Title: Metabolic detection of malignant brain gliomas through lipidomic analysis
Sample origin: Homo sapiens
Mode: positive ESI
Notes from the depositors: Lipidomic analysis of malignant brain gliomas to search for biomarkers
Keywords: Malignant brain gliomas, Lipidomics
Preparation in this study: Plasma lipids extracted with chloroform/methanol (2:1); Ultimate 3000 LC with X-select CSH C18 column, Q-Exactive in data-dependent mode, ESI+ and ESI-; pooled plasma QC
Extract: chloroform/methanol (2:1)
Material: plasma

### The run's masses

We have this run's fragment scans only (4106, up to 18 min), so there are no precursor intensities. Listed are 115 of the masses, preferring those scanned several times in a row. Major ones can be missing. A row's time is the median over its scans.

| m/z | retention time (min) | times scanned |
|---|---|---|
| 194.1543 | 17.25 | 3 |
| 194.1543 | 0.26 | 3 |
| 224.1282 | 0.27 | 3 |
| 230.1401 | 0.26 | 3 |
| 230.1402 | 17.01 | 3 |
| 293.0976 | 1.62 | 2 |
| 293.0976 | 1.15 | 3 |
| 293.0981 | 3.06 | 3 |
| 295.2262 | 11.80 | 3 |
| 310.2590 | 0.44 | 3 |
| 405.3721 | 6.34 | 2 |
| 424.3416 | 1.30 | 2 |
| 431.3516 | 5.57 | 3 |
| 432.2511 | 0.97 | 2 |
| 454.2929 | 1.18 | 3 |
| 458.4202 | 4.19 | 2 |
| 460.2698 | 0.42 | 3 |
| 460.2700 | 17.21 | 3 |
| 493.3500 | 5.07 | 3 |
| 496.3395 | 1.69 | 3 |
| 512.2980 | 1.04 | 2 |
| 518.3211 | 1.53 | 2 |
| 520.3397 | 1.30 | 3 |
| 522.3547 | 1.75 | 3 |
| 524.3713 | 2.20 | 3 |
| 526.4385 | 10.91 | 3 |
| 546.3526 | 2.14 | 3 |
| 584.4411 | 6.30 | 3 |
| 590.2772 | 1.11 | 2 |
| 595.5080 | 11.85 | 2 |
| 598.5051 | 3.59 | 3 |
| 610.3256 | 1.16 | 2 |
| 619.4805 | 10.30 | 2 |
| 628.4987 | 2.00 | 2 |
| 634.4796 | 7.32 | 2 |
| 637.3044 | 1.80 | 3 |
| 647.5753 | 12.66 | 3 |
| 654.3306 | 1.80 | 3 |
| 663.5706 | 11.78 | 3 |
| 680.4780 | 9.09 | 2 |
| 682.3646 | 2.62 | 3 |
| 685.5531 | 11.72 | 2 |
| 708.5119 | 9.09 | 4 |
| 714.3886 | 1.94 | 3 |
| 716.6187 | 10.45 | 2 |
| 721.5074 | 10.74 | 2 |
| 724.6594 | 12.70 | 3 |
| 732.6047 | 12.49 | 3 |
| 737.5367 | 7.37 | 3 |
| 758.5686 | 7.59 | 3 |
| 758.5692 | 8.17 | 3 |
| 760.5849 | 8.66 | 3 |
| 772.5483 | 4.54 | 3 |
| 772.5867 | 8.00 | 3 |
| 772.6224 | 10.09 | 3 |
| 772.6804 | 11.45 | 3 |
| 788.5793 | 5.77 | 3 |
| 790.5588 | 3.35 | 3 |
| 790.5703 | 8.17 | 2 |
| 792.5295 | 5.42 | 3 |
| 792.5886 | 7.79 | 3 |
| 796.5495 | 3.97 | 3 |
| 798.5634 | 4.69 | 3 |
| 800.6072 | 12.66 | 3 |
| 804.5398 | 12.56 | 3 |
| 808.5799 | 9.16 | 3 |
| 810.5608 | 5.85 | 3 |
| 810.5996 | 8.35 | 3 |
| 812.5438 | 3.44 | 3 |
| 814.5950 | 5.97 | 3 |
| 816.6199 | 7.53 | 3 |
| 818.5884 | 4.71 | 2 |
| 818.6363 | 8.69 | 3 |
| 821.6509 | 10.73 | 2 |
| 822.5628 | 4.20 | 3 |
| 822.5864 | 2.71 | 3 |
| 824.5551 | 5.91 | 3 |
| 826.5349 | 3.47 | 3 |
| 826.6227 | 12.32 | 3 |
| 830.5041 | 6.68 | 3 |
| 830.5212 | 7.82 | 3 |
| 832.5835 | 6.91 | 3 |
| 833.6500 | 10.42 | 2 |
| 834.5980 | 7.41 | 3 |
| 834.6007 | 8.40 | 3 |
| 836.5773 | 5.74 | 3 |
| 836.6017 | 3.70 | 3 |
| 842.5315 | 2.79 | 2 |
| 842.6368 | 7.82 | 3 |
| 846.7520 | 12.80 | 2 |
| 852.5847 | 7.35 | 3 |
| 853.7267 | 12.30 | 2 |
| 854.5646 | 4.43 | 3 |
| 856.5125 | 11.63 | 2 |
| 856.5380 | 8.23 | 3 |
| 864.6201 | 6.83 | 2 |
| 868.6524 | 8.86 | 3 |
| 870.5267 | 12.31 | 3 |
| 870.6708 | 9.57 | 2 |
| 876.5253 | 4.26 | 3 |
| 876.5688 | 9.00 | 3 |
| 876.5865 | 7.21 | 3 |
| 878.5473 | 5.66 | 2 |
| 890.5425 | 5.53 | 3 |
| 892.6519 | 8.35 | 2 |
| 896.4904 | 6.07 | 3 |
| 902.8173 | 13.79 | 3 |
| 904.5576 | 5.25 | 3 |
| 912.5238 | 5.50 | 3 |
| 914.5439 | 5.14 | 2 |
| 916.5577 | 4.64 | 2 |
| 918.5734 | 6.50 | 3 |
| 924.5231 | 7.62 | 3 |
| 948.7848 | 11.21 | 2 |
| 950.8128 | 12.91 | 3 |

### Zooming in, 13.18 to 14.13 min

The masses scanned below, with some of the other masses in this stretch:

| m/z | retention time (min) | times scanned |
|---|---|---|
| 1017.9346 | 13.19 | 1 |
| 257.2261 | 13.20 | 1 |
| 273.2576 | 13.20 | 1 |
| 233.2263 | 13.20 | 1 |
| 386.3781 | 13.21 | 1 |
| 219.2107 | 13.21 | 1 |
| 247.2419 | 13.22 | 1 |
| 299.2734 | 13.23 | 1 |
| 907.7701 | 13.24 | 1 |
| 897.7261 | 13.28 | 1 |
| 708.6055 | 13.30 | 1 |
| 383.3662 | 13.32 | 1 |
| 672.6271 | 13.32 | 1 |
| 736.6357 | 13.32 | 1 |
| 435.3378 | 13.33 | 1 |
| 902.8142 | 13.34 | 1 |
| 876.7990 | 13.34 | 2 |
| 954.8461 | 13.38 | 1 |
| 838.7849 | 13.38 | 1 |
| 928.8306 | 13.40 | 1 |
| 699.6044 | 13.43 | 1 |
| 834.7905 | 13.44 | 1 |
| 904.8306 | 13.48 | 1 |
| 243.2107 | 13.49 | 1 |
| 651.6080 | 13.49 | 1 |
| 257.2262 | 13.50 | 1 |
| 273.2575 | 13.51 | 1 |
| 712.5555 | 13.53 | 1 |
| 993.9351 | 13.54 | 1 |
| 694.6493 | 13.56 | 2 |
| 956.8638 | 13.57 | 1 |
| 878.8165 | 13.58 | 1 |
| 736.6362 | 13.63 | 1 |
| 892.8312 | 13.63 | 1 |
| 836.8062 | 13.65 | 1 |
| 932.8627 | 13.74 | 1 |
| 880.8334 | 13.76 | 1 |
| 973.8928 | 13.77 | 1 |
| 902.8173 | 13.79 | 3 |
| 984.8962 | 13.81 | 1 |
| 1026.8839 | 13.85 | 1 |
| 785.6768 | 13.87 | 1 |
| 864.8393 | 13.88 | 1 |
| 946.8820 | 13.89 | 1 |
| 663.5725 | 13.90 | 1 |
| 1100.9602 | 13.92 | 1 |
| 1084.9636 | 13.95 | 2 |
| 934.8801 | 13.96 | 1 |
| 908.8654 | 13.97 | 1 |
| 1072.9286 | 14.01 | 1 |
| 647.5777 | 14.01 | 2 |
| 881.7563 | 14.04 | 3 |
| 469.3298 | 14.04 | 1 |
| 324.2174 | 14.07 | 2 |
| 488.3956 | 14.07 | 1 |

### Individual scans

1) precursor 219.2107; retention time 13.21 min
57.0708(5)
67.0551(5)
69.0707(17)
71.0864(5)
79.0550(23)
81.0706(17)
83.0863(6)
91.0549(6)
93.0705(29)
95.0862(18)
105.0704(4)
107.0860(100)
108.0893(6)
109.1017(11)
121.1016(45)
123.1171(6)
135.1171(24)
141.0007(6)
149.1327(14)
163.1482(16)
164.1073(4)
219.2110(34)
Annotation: The ion is C16H27+.
Annotated peaks:
  57.0708 C4H9+
  67.0551 C5H7+
  69.0707 C5H9+
  71.0864 C5H11+
  79.0550 C6H7+
  81.0706 C6H9+
  83.0863 C6H11+
  91.0549 C7H7+
  93.0705 C7H9+
  95.0862 C7H11+
  105.0704 C8H9+
  107.0860 C8H11+
  109.1017 C8H13+
  121.1016 C9H13+ loss of C7H14
  123.1171 C9H15+ loss of C7H12
  135.1171 C10H15+ loss of C6H12
  149.1327 C11H17+ loss of C5H10
  163.1482 C12H19+ loss of C4H8
  219.2110 precursor

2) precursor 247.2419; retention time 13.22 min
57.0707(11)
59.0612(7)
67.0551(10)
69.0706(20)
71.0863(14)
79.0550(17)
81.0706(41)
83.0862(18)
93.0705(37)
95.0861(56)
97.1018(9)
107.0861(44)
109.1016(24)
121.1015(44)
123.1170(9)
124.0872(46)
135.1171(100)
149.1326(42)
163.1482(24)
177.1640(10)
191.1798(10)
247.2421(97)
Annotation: The ion is C18H31+.
Annotated peaks:
  57.0707 C4H9+
  67.0551 C5H7+
  69.0706 C5H9+
  71.0863 C5H11+
  79.0550 C6H7+
  81.0706 C6H9+
  83.0862 C6H11+
  93.0705 C7H9+
  95.0861 C7H11+
  97.1018 C7H13+
  107.0861 C8H11+
  109.1016 C8H13+
  121.1015 C9H13+
  123.1170 C9H15+
  135.1171 C10H15+
  149.1326 C11H17+ loss of C7H14
  163.1482 C12H19+ loss of C6H12
  177.1640 C13H21+ loss of C5H10
  191.1798 C14H23+ loss of C4H8
  247.2421 precursor

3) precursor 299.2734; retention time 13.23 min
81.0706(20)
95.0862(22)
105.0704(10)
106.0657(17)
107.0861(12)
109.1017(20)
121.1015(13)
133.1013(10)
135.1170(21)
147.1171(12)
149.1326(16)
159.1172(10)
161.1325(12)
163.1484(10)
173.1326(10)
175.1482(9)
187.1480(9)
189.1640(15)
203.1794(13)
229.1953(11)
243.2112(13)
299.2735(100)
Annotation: The ion is C22H35+.
Annotated peaks:
  81.0706 C6H9+
  95.0862 C7H11+
  105.0704 C8H9+
  107.0861 C8H11+
  109.1017 C8H13+
  121.1015 C9H13+
  133.1013 C10H13+
  135.1170 C10H15+
  147.1171 C11H15+
  149.1326 C11H17+
  159.1172 C12H15+
  161.1325 C12H17+
  163.1484 C12H19+
  173.1326 C13H17+
  175.1482 C13H19+
  187.1480 C14H19+
  189.1640 C14H21+
  203.1794 C15H23+ loss of C7H12
  229.1953 C17H25+ loss of C5H10
  243.2112 C18H27+ loss of C4H8
  299.2735 precursor

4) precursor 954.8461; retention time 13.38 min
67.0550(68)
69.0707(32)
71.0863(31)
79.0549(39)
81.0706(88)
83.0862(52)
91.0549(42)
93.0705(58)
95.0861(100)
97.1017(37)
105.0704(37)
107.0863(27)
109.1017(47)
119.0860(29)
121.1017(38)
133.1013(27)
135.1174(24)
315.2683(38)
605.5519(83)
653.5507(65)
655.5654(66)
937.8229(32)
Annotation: The ion is C61H112NO6+. Class: Glycerolipids.
Annotated peaks:
  67.0550 C5H7+
  69.0707 C5H9+
  71.0863 C5H11+
  79.0549 C6H7+
  81.0706 C6H9+
  83.0862 C6H11+
  91.0549 C7H7+
  93.0705 C7H9+
  95.0861 C7H11+
  97.1017 C7H13+
  105.0704 C8H9+
  107.0863 C8H11+
  109.1017 C8H13+
  119.0860 C9H11+
  121.1017 C9H13+
  133.1013 C10H13+
  135.1174 C10H15+
  315.2683 C22H35O+
  605.5519 C39H73O4+
  653.5507 C43H73O4+
  655.5654 C43H75O4+
  937.8229 C61H109O6+ loss of NH3

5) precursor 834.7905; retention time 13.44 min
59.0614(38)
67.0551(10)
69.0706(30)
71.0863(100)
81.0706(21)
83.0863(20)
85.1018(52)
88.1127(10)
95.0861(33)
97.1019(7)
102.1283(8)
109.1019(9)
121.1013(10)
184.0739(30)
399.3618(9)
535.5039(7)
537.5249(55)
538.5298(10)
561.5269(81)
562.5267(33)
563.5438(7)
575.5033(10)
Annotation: Small ions: 121.1013 C9H13+, 109.1019 C8H13+, 102.1283 C6H16N+, 97.1019 C7H13+, 95.0861 C7H11+, 88.1127 C5H14N+, 85.1018 C6H13+, 83.0863 C6H11+, 81.0706 C6H9+, 71.0863 C5H11+, 69.0706 C5H9+, 67.0551 C5H7+, 59.0614 C2H7N2+. Formula: undetermined. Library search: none.

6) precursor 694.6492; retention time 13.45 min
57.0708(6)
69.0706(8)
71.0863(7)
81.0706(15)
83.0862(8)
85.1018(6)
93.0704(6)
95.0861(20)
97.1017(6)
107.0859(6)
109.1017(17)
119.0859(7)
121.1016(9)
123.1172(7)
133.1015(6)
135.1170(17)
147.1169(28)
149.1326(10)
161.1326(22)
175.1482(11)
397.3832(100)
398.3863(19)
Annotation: Likely formula C47H80O2 ([M+NH4]+, ion C47H84NO2+). Class: Steroids and steroid derivatives.
Annotated peaks:
  57.0708 C4H9+
  69.0706 C5H9+
  71.0863 C5H11+
  81.0706 C6H9+
  83.0862 C6H11+
  85.1018 C6H13+
  93.0704 C7H9+
  95.0861 C7H11+
  97.1017 C7H13+
  107.0859 C8H11+
  109.1017 C8H13+
  119.0859 C9H11+
  121.1016 C9H13+
  123.1172 C9H15+
  133.1015 C10H13+
  135.1170 C10H15+
  147.1169 C11H15+
  149.1326 C11H17+
  161.1326 C12H17+
  175.1482 C13H19+
  397.3832 C29H49+
Structure candidates for C47H80O2 [M+NH4]+, most likely first:
  9% CCCCCCCCC=CCC=CCCCCC(=O)OC1CCC2(C)C(=CCC3C2CCC2(C)C(C(C)CCC(CC)C(C)C)CCC32)C1 (in silico)
  4% CCCCCCCCCC=CC=CCCCCCC(=O)OC1CCC2(C)C(=CCC3C2CCC2(C)C(C(C)CCC(C)C(C)C)CCC32)C1
  87% something else

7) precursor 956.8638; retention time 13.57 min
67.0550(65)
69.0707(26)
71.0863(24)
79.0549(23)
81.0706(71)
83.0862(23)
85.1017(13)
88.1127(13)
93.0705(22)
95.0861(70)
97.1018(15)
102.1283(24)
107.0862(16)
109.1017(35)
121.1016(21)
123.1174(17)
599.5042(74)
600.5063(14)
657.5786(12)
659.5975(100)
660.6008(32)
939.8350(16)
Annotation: The ion is C61H114NO6+. Class: Glycerolipids.
Annotated peaks:
  67.0550 C5H7+
  69.0707 C5H9+
  71.0863 C5H11+
  79.0549 C6H7+
  81.0706 C6H9+
  83.0862 C6H11+
  85.1017 C6H13+
  93.0705 C7H9+
  95.0861 C7H11+
  97.1018 C7H13+
  107.0862 C8H11+
  109.1017 C8H13+
  121.1016 C9H13+
  123.1174 C9H15+
  599.5042 C39H67O4+
  659.5975 C43H79O4+

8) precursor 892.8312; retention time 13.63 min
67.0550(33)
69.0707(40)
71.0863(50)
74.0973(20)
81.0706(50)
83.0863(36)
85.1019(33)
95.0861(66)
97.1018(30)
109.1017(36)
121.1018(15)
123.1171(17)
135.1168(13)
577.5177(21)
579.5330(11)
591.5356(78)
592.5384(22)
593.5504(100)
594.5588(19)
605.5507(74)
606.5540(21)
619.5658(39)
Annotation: The ion is C56H110NO6+. Class: Glycerolipids.
Annotated peaks:
  67.0550 C5H7+
  69.0707 C5H9+
  71.0863 C5H11+
  81.0706 C6H9+
  83.0863 C6H11+
  85.1019 C6H13+
  95.0861 C7H11+
  97.1018 C7H13+
  109.1017 C8H13+
  121.1018 C9H13+
  123.1171 C9H15+
  135.1168 C10H15+
  577.5177 C37H69O4+
  591.5356 C38H71O4+
  593.5504 C38H73O4+
  605.5507 C39H73O4+
  619.5658 C40H75O4+

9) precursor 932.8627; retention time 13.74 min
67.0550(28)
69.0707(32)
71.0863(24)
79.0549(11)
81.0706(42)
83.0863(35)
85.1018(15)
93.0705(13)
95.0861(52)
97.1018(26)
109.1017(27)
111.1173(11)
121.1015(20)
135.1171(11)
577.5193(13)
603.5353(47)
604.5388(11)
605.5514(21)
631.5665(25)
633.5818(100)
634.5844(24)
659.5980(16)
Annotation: [M+NH4]+ of TG 56:2, C59H110O6 (rule-based lipid annotation). Sum composition; the individual chains are not resolved.
Annotated peaks:
  67.0550 C5H7+
  69.0707 C5H9+
  71.0863 C5H11+
  79.0549 C6H7+
  81.0706 C6H9+
  83.0863 C6H11+
  85.1018 C6H13+
  93.0705 C7H9+
  95.0861 C7H11+
  97.1018 C7H13+
  109.1017 C8H13+
  111.1173 C8H15+
  121.1015 C9H13+
  135.1171 C10H15+
  577.5193 C37H69O4+
  603.5353 C39H71O4+
  605.5514 C39H73O4+
  631.5665 C41H75O4+
  633.5818 C41H77O4+
  659.5980 C43H79O4+

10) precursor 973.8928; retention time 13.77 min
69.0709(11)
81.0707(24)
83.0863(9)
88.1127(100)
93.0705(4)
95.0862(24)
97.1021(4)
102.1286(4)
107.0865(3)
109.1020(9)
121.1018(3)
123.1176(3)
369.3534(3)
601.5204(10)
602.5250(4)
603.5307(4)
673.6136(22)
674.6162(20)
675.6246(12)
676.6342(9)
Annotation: The ion is C61H117N2O6+. This ion alone may not settle the call.
Annotated peaks:
  69.0709 C5H9+
  81.0707 C6H9+
  83.0863 C6H11+
  88.1127 C5H14N+
  93.0705 C7H9+
  95.0862 C7H11+
  97.1021 C7H13+
  109.1020 C8H13+
  603.5307 C34H71N2O6+
  675.6246 C39H83N2O6+

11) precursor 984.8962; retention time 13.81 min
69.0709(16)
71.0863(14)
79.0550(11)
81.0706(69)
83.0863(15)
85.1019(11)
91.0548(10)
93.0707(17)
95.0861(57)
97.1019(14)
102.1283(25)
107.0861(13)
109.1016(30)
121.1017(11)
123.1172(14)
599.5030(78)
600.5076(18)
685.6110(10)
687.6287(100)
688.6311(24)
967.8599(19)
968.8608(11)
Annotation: The ion is C63H118NO6+. Class: Glycerolipids.
Annotated peaks:
  69.0709 C5H9+
  71.0863 C5H11+
  79.0550 C6H7+
  81.0706 C6H9+
  83.0863 C6H11+
  85.1019 C6H13+
  91.0548 C7H7+
  93.0707 C7H9+
  95.0861 C7H11+
  97.1019 C7H13+
  107.0861 C8H11+
  109.1016 C8H13+
  121.1017 C9H13+
  123.1172 C9H15+
  599.5030 C39H67O4+
  687.6287 C45H83O4+

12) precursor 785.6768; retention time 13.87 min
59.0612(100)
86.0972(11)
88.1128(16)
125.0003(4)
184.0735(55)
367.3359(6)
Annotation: Small ions: 88.1128 C5H14N+, 86.0972 C5H12N+, 59.0612 C2H7N2+. Formula: undetermined. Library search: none.

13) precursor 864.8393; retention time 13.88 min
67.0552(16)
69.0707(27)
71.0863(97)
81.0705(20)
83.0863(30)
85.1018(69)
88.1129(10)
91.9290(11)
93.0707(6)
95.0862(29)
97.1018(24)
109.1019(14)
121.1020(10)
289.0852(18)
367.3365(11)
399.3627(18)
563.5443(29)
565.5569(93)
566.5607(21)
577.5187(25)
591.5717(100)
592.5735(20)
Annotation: The ion is C55H110NO5+. Class: Glycerolipids.
Annotated peaks:
  67.0552 C5H7+
  69.0707 C5H9+
  71.0863 C5H11+
  81.0705 C6H9+
  83.0863 C6H11+
  85.1018 C6H13+
  93.0707 C7H9+
  95.0862 C7H11+
  97.1018 C7H13+
  109.1019 C8H13+
  121.1020 C9H13+
  367.3365 C27H43+
  399.3627 C28H47O+
  563.5443 C37H71O3+
  565.5569 C37H73O3+
  591.5717 C39H75O3+

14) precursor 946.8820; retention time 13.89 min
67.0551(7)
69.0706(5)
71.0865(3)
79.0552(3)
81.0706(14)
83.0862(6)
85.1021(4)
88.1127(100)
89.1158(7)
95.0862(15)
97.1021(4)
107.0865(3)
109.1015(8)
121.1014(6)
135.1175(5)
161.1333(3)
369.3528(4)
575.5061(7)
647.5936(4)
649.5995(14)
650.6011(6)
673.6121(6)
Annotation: The ion is C60H116NO6+. Class: Glycerolipids. A better scan would help confirm this.
Annotated peaks:
  67.0551 C5H7+
  69.0706 C5H9+
  81.0706 C6H9+
  83.0862 C6H11+
  95.0862 C7H11+
  97.1021 C7H13+
  109.1015 C8H13+
  121.1014 C9H13+
  135.1175 C10H15+
  369.3528 C27H45+
  575.5061 C37H67O4+
  673.6121 C44H81O4+

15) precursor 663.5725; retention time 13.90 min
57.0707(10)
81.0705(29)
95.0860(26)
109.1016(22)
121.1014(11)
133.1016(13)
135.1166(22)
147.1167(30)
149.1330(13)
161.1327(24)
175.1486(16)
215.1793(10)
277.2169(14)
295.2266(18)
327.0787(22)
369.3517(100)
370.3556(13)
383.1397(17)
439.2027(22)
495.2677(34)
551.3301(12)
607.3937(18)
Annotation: Likely formula C45H74O3 ([M+H]+, ion C45H75O3+). Class: Steroids and steroid derivatives.
Annotated peaks:
  57.0707 C4H9+
  81.0705 C6H9+
  95.0860 C7H11+
  109.1016 C8H13+
  121.1014 C9H13+
  133.1016 C10H13+
  135.1166 C10H15+
  147.1167 C11H15+
  149.1330 C11H17+
  161.1327 C12H17+
  175.1486 C13H19+
  215.1793 C16H23+
  277.2169 C18H29O2+
  295.2266 C18H31O3+
  369.3517 C27H45+

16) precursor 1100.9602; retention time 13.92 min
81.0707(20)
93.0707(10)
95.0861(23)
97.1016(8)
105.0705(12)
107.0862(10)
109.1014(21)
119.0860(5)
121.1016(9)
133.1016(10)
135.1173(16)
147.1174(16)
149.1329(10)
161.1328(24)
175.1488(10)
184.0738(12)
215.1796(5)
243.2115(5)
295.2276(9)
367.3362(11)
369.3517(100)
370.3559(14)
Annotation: Small ions: 161.1328 C12H17+, 149.1329 C11H17+, 147.1174 C11H15+, 135.1173 C10H15+, 133.1016 C10H13+, 121.1016 C9H13+, 109.1014 C8H13+, 107.0862 C8H11+, 105.0705 C8H9+, 97.1016 C7H13+, 95.0861 C7H11+, 93.0707 C7H9+, 81.0707 C6H9+. Formula: undetermined. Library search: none.

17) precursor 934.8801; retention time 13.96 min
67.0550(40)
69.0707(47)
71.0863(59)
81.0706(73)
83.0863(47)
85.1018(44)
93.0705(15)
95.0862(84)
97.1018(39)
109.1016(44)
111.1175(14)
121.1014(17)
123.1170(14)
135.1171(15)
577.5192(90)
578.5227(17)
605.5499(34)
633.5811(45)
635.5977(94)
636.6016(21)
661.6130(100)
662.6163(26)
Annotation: The ion is C59H116NO6+. Class: Glycerolipids.
Annotated peaks:
  67.0550 C5H7+
  69.0707 C5H9+
  71.0863 C5H11+
  81.0706 C6H9+
  83.0863 C6H11+
  85.1018 C6H13+
  93.0705 C7H9+
  95.0862 C7H11+
  97.1018 C7H13+
  109.1016 C8H13+
  111.1175 C8H15+
  121.1014 C9H13+
  123.1170 C9H15+
  135.1171 C10H15+
  577.5192 C37H69O4+
  605.5499 C39H73O4+
  633.5811 C41H77O4+
  635.5977 C41H79O4+
  661.6130 C43H81O4+

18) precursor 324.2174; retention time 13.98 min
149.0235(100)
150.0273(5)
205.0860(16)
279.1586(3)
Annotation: [M+NH4]+ of C18H26O4; a weak lead is 2-O-(3-methylbutyl) 1-O-pentyl benzene-1,2-dicarboxylate, CCCCCOC(=O)c1ccccc1C(=O)OCCC(C)C or something close to it. Class: Benzene and substituted derivatives.
Annotated peaks:
  149.0235 C8H5O3+

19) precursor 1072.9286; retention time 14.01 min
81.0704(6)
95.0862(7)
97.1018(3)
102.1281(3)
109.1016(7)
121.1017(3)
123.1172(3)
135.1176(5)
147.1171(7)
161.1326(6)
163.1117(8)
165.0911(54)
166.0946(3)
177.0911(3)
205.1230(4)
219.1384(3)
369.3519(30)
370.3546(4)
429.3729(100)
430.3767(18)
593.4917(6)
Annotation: Small ions: 161.1326 C12H17+, 147.1171 C11H15+, 109.1016 C8H13+, 95.0862 C7H11+, 81.0704 C6H9+. Formula: undetermined. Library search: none.

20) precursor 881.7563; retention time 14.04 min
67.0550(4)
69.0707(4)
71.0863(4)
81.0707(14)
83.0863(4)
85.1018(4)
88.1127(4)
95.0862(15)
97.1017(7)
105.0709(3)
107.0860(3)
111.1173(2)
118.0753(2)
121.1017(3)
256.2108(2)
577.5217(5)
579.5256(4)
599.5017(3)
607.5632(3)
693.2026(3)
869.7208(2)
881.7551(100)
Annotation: Likely formula C55H102O6 ([M+Na]+, ion C55H102NaO6+). Class: Glycerolipids. A better scan would help confirm this.
Annotated peaks:
  67.0550 C5H7+
  69.0707 C5H9+
  71.0863 C5H11+
  81.0707 C6H9+
  83.0863 C6H11+
  85.1018 C6H13+
  95.0862 C7H11+
  97.1017 C7H13+
  105.0709 C8H9+
  107.0860 C8H11+
  111.1173 C8H15+
  121.1017 C9H13+
  599.5017 C37H68NaO4+
  607.5632 C37H76NaO4+
  881.7551 precursor

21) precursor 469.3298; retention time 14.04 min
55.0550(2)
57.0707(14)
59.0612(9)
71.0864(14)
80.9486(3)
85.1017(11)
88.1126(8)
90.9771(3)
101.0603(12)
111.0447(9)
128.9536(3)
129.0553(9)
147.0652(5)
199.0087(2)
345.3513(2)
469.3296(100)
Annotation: Best ion formula, uncertain: C28H46NaO4+. This ion alone may not settle the call.
Annotated peaks:
  55.0550 C4H7+
  57.0707 C4H9+
  71.0864 C5H11+
  85.1017 C6H13+
  101.0603 C5H9O2+
  111.0447 C6H7O2+
  129.0553 C6H9O3+
  147.0652 C6H11O4+
  469.3296 precursor

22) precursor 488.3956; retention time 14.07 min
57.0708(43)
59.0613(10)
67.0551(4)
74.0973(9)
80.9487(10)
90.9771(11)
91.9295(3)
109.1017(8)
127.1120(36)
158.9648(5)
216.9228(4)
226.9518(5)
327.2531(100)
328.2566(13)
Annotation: Best ion formula, uncertain: C27H54NO6+.
Annotated peaks:
  57.0708 C4H9+
  67.0551 C5H7+
  109.1017 C8H13+
  127.1120 C8H15O+
  327.2531 C19H35O4+

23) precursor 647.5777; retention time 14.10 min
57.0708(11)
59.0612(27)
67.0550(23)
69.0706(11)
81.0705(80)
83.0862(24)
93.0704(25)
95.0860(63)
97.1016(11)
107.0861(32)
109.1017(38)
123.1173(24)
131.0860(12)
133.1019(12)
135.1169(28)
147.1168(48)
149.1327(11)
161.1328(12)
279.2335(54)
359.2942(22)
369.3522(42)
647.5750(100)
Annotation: Tentatively the lipid CE 18:3 (C45H74O2, [M+H]+).
Annotated peaks:
  57.0708 C4H9+
  67.0550 C5H7+
  69.0706 C5H9+
  81.0705 C6H9+
  83.0862 C6H11+
  93.0704 C7H9+
  95.0860 C7H11+
  97.1016 C7H13+
  107.0861 C8H11+
  109.1017 C8H13+
  123.1173 C9H15+
  131.0860 C10H11+
  133.1019 C10H13+
  135.1169 C10H15+
  147.1168 C11H15+
  149.1327 C11H17+
  161.1328 C12H17+
  279.2335 C18H31O2+
  359.2942 C24H39O2+
  369.3522 C27H45+
  647.5750 precursor

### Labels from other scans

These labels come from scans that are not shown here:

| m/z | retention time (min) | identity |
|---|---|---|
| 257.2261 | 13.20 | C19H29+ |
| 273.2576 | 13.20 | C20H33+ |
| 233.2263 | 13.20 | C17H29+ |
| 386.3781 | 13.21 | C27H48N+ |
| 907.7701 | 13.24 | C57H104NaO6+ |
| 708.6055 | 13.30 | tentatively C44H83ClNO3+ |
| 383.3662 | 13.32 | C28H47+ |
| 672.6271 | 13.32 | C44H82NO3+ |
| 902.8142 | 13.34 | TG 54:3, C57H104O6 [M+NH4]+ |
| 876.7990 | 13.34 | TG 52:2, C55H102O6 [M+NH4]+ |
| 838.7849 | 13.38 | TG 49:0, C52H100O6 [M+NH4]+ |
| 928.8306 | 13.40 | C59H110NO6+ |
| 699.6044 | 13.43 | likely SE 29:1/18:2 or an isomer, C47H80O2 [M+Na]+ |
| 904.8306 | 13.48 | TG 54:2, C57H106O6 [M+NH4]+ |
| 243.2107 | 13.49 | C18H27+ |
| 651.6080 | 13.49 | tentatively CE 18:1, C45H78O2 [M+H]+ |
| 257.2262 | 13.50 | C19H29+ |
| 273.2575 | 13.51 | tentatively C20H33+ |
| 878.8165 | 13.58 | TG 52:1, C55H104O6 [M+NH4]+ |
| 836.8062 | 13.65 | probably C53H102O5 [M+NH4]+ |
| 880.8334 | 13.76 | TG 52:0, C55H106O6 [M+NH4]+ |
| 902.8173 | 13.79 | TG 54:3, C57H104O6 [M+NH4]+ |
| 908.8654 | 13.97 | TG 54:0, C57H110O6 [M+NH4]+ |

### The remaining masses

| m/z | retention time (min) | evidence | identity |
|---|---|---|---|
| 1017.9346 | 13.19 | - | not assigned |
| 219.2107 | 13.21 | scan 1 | C16H27+ |
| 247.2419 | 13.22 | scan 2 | C18H31+ |
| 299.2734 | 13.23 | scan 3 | C22H35+ |
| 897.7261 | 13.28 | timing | probably [M+K]+ of the molecule that gives 876.7990 (TG 52:2) |
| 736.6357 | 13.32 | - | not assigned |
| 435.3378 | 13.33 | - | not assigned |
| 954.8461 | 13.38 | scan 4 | C61H112NO6+ |
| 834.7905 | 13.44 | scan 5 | not assigned |
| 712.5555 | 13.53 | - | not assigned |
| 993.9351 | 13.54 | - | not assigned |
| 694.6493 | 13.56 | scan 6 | probably C47H80O2 [M+NH4]+ |
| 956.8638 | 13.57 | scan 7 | C61H114NO6+ |
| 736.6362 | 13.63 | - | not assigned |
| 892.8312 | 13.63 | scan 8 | C56H110NO6+ |
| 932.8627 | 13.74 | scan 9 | TG 56:2, C59H110O6 [M+NH4]+ |
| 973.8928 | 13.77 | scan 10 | probably C61H117N2O6+ |
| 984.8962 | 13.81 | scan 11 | C63H118NO6+ |
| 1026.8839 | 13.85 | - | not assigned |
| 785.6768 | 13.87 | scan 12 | not assigned |
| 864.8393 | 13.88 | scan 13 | C55H110NO5+ |
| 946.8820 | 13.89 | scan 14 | probably C60H116NO6+ |
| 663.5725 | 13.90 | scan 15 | probably C45H74O3 [M+H]+ |
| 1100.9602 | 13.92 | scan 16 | not assigned |
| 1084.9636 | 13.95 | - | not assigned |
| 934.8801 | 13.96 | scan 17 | C59H116NO6+ |
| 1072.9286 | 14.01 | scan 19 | not assigned |
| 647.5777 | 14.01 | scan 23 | tentatively CE 18:3, C45H74O2 [M+H]+ |
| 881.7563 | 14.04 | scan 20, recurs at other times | probably C55H102O6 [M+Na]+ (perhaps background, or a peak's tail) |
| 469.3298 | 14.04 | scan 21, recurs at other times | tentatively C28H46NaO4+ (perhaps background, or a peak's tail) |
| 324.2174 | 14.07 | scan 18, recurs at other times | tentatively 2-O-(3-methylbutyl) 1-O-pentyl benzene-1,2-dicarboxylate or an isomer, C18H26O4 [M+NH4]+, usually a lab contaminant (perhaps background, or a peak's tail) |
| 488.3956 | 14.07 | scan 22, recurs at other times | tentatively C27H54NO6+ (perhaps background, or a peak's tail) |

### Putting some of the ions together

- At 13.34 min, 2 masses probably come from one molecule, TG 52:2 (C55H102O6): 876.7990 [M+NH4]+ and 897.7261 [M+K]+.